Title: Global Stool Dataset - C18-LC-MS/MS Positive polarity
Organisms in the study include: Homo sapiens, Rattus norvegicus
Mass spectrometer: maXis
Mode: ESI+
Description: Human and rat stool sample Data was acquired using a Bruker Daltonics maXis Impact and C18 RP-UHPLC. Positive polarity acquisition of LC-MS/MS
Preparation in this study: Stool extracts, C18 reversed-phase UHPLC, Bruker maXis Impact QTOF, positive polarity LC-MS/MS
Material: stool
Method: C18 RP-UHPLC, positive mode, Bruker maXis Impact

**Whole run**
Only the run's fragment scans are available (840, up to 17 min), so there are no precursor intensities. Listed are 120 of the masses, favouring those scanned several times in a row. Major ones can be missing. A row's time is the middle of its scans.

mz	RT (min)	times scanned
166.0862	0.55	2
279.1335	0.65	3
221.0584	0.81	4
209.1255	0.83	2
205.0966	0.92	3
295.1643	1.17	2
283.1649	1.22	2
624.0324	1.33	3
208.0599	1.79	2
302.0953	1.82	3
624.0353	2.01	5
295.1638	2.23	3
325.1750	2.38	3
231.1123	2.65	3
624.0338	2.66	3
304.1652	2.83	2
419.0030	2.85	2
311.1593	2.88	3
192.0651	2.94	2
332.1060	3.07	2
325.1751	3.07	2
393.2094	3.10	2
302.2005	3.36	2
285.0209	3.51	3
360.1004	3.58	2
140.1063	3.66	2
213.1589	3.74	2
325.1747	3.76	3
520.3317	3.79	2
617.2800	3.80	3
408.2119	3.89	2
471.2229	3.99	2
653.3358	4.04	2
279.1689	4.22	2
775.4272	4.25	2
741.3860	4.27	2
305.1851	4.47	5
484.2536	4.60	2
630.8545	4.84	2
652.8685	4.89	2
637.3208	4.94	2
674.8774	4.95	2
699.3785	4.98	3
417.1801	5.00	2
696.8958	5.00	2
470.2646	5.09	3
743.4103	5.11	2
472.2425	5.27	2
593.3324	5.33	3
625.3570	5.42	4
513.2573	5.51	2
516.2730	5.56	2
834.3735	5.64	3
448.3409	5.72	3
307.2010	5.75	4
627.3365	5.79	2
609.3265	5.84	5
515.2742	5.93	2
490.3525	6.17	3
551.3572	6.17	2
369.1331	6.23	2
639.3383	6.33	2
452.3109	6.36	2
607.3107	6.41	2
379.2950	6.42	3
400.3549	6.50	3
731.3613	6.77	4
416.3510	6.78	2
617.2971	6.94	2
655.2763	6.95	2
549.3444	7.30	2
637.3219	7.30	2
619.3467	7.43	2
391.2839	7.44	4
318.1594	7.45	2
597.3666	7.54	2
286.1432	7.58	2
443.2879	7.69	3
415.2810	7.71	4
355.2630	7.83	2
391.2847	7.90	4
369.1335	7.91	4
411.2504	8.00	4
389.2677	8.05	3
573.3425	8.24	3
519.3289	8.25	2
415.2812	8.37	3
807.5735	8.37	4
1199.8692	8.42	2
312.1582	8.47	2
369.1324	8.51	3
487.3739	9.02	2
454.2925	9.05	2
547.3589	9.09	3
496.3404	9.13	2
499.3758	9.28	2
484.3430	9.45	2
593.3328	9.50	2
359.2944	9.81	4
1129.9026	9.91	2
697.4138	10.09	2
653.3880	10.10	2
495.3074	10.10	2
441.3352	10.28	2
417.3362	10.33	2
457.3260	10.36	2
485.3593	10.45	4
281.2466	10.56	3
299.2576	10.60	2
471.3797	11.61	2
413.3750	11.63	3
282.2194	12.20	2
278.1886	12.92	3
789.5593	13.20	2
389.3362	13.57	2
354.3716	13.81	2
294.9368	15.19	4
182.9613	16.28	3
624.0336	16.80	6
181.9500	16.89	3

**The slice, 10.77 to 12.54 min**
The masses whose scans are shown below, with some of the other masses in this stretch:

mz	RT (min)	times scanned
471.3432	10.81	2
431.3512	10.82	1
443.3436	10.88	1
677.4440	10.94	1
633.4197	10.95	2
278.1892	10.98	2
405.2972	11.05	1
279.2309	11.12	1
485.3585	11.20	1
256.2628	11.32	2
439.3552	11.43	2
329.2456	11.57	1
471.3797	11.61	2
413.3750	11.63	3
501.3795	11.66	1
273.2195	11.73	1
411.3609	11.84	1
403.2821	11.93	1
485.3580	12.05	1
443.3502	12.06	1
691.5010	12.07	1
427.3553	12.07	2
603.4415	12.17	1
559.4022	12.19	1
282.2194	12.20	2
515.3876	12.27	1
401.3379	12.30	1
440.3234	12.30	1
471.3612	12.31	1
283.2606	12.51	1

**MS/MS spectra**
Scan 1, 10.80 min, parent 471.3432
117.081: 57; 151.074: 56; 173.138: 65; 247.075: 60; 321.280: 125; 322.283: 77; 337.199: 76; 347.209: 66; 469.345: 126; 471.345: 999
Best ion formula, uncertain: C30H47O4+. A better scan would help confirm this.

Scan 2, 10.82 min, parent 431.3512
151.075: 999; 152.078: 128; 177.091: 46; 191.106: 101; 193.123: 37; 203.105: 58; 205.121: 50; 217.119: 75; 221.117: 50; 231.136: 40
C28H47O3+; most likely C28H46O3 as [M+H]+. No structure assigned.
Annotated peaks:
  151.075: C9H11O2+
  191.106: C12H15O2+
  205.121: C13H17O2+
  221.117: C13H17O3+
Structure candidates for C28H46O3 [M+H]+, most likely first:
  Cc1c(O)cc2c(c1C)OC(C)(C(=O)CCC(C)CCCC(C)CCCC(C)C)CC2 (in silico) (0.08)
  Cc1c(O)cc2c(c1C)OC(C)(CCCC(C)CCCC(C)CCCC(C)C)CC2=O (0.04)
  other (0.88)

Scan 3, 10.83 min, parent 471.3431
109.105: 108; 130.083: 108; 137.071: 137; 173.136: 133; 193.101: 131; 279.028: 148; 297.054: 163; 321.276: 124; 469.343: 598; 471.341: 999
No confident match or formula.

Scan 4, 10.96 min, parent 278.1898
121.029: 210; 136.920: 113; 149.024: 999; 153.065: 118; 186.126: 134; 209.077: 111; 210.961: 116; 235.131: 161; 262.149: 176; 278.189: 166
Best ion formula, uncertain: C20H24N+. A better scan would help confirm this. Much of the strong signal is not assigned to this ion.

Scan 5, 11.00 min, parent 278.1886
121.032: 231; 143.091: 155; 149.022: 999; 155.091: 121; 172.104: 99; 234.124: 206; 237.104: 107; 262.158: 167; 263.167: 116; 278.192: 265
Best ion formula, uncertain: C20H24N+. A better scan would help confirm this. Much of the strong signal is not assigned to this ion.

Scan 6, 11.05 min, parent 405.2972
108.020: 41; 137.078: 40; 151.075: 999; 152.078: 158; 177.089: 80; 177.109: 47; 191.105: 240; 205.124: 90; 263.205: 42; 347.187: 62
Best ion formula, uncertain: C25H41O4+. A better scan would help confirm this.
Annotated peaks:
  151.075: C9H11O2+
  177.089: C11H13O2+
Structure candidates for C25H40O4 [M+H]+, most likely first:
  11'-Carboxy-gamma-chromanol, Cc1c(O)cc2c(c1C)OC(C)(CCCC(C)CCCC(C)CCC(=O)O)CC2 (0.15)
  other (0.85)

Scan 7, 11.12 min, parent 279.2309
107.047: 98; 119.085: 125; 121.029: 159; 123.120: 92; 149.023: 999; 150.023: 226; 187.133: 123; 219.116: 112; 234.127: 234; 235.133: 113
Best ion formula, uncertain: C18H31O2+. Much of the strong signal is not assigned to this ion.

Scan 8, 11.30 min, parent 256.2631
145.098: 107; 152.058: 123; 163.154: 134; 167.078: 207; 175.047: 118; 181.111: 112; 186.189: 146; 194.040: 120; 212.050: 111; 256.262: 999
Best ion formula, uncertain: C16H34NO+. A better scan would help confirm this. Much of the strong signal is not assigned to this ion.

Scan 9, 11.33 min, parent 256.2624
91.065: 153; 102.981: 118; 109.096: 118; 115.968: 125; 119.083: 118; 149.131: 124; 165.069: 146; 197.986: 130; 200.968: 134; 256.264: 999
Best ion formula, uncertain: C16H34NO+. Much of the strong signal is not assigned to this ion.

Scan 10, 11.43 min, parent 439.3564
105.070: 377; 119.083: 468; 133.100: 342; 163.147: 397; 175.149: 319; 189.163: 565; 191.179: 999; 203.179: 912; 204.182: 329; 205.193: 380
Ion formula C30H47O2+; adduct and structure open.

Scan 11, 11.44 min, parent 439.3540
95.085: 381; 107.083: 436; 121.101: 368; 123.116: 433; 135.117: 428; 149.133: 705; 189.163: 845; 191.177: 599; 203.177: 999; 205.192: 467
Best ion formula, uncertain: C30H47O2+. Much of the strong signal is not assigned to this ion.

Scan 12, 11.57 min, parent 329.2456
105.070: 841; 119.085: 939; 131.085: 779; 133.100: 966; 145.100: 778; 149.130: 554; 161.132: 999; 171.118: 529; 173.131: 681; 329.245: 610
Ion formula C22H33O2+; adduct and structure open.
Annotated peaks:
  105.070: C8H9+
  119.085: C9H11+
  131.085: C10H11+
  133.100: C10H13+
  145.100: C11H13+
  161.132: C12H17+
  173.131: C13H17+
  329.245: C22H33O2+ precursor

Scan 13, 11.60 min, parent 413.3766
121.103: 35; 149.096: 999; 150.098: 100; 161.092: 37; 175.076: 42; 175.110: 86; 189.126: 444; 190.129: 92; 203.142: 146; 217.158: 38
Best ion formula, uncertain: C29H49O+. A better scan would help confirm this.
Annotated peaks:
  149.096: C10H13O+
  175.110: C12H15O+
  189.126: C13H17O+
  203.142: C14H19O+

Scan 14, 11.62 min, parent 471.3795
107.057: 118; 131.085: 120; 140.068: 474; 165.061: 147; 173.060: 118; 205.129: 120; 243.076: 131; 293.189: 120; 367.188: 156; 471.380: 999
Low-mass fragments fit 131.085 C10H11+.

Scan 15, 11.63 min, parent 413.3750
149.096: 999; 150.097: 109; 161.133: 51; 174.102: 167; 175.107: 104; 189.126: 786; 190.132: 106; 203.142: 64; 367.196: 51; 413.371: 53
Best ion formula, uncertain: C29H49O+. A better scan would help confirm this.
Annotated peaks:
  149.096: C10H13O+
  189.126: C13H17O+
  203.142: C14H19O+

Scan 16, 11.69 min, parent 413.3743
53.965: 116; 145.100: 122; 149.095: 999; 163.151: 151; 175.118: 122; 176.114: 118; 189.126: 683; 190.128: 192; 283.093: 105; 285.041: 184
Best ion formula, uncertain: C29H49O+. A better scan would help confirm this.

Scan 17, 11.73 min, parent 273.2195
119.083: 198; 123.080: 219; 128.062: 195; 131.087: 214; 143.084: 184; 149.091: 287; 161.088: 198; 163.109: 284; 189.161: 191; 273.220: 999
Ion formula C19H29O+; adduct and structure open. A better scan would help confirm this. Much of the strong signal is not assigned to this ion.

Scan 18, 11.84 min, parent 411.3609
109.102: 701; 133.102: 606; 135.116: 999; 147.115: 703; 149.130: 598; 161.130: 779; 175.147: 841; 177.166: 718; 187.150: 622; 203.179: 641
C29H47O+; most likely C29H46O as [M+H]+. No structure assigned.

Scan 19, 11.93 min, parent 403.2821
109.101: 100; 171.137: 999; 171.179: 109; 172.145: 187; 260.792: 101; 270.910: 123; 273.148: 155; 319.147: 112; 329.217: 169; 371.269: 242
Best ion formula, uncertain: C25H39O4+. A better scan would help confirm this.
Annotated peaks:
  109.101: C8H13+
  171.137: C10H19O2+
  273.148: C17H21O3+

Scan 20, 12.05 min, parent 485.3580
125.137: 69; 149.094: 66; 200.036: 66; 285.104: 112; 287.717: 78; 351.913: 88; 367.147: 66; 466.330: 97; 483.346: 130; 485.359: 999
Best ion formula, uncertain: C29H50NaO4+. This ion alone may not settle the call.

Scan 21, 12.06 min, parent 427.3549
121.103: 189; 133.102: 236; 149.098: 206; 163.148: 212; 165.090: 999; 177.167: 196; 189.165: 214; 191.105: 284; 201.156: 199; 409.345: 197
Best ion formula, uncertain: C29H47O2+. Much of the strong signal is not assigned to this ion.

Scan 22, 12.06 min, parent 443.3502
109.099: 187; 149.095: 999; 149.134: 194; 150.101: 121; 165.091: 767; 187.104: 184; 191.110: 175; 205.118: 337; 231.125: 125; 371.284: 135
Best ion formula, uncertain: C29H47O3+. Much of the strong signal is not assigned to this ion.

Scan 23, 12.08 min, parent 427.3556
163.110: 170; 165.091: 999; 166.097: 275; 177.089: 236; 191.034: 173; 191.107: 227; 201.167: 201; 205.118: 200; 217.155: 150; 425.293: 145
Ion formula C29H47O2+; adduct and structure open.

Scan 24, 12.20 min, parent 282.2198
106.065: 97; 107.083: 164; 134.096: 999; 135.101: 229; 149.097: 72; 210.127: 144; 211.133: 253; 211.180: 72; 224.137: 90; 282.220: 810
Likely DBDPA, CC(C)(C)c1ccc(Nc2ccc(C(C)(C)C)cc2)cc1 or a close isomer (C20H27N, [M+H]+). A better scan would help confirm this.
Annotated peaks:
  106.065: C7H8N+
  134.096: C9H12N+
  210.127: C15H16N+
  282.220: C20H28N+ precursor
Structure candidates for C20H27N [M+H]+, most likely first:
  DBDPA, CC(C)(C)c1ccc(Nc2ccc(C(C)(C)C)cc2)cc1 (0.47)
  N-phenyl-4-(2,4,4-trimethylpentan-2-yl)aniline, CC(C)(C)CC(C)(C)c1ccc(Nc2ccccc2)cc1 (0.12)
  other (0.41)

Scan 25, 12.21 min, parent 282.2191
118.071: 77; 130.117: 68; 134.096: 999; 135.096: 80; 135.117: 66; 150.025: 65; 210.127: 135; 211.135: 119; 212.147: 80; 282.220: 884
Likely DBDPA, CC(C)(C)c1ccc(Nc2ccc(C(C)(C)C)cc2)cc1 or a close isomer (C20H27N, [M+H]+). A better scan would help confirm this.
Annotated peaks:
  134.096: C9H12N+
  135.117: C10H15+
  210.127: C15H16N+
  211.135: C15H17N+•
  282.220: C20H28N+ precursor
Structure candidates for C20H27N [M+H]+, most likely first:
  DBDPA, CC(C)(C)c1ccc(Nc2ccc(C(C)(C)C)cc2)cc1 (0.47)
  N-phenyl-4-(2,4,4-trimethylpentan-2-yl)aniline, CC(C)(C)CC(C)(C)c1ccc(Nc2ccccc2)cc1 (0.12)
  other (0.41)

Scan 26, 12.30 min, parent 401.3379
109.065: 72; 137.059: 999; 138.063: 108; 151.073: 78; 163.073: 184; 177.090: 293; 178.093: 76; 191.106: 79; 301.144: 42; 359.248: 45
Best ion formula, uncertain: C27H45O2+. A better scan would help confirm this.
Annotated peaks:
  109.065: C7H9O+
  137.059: C8H9O2+
  177.090: C11H13O2+
  191.106: C12H15O2+
Structure candidates for C27H44O2 [M+H]+, most likely first:
  CC(C)=CCCC(C)CCCC(C)CCCC1(C)CCc2cc(O)cc(C)c2O1 (0.17)
  CC(=CCCC(C)CCCC1(C)CCc2cc(O)cc(C)c2O1)CCCC(C)C (0.07)
  CC(=CCCC1(C)CCc2cc(O)cc(C)c2O1)CCCC(C)CCCC(C)C (0.07)
  other (0.69)

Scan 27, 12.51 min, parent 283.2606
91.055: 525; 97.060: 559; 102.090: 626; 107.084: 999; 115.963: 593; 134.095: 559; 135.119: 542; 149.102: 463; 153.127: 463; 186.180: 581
Best ion formula, uncertain: C18H35O2+. A better scan would help confirm this. Much of the strong signal is not assigned to this ion.

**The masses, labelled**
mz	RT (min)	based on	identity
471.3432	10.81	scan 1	tentatively C30H47O4+
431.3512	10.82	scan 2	probably C28H46O3 [M+H]+
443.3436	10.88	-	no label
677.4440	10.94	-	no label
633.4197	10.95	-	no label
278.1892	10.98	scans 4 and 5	tentatively C20H24N+ (the spectrum may be mixed)
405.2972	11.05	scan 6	tentatively C25H41O4+
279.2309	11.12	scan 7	tentatively C18H31O2+ (the spectrum may be mixed)
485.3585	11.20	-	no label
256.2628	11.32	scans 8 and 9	tentatively C16H34NO+ (the spectrum may be mixed)
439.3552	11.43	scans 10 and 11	probably C30H47O2+
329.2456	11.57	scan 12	C22H33O2+
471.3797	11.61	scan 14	no label
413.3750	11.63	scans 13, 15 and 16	tentatively C29H49O+
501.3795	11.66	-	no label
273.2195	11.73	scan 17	probably C19H29O+ (the spectrum may be mixed)
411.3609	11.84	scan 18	probably C29H46O [M+H]+
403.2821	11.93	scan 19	tentatively C25H39O4+
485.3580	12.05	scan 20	tentatively C29H50NaO4+
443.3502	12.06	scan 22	tentatively C29H47O3+ (the spectrum may be mixed)
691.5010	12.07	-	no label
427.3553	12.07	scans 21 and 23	tentatively C29H47O2+ (the spectrum may be mixed)
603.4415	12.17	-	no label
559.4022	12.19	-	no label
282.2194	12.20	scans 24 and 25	likely DBDPA or an isomer, C20H27N [M+H]+, usually a lab contaminant
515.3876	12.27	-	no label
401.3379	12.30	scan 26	tentatively C27H45O2+
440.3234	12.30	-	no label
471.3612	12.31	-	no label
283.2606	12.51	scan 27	tentatively C18H35O2+ (the spectrum may be mixed)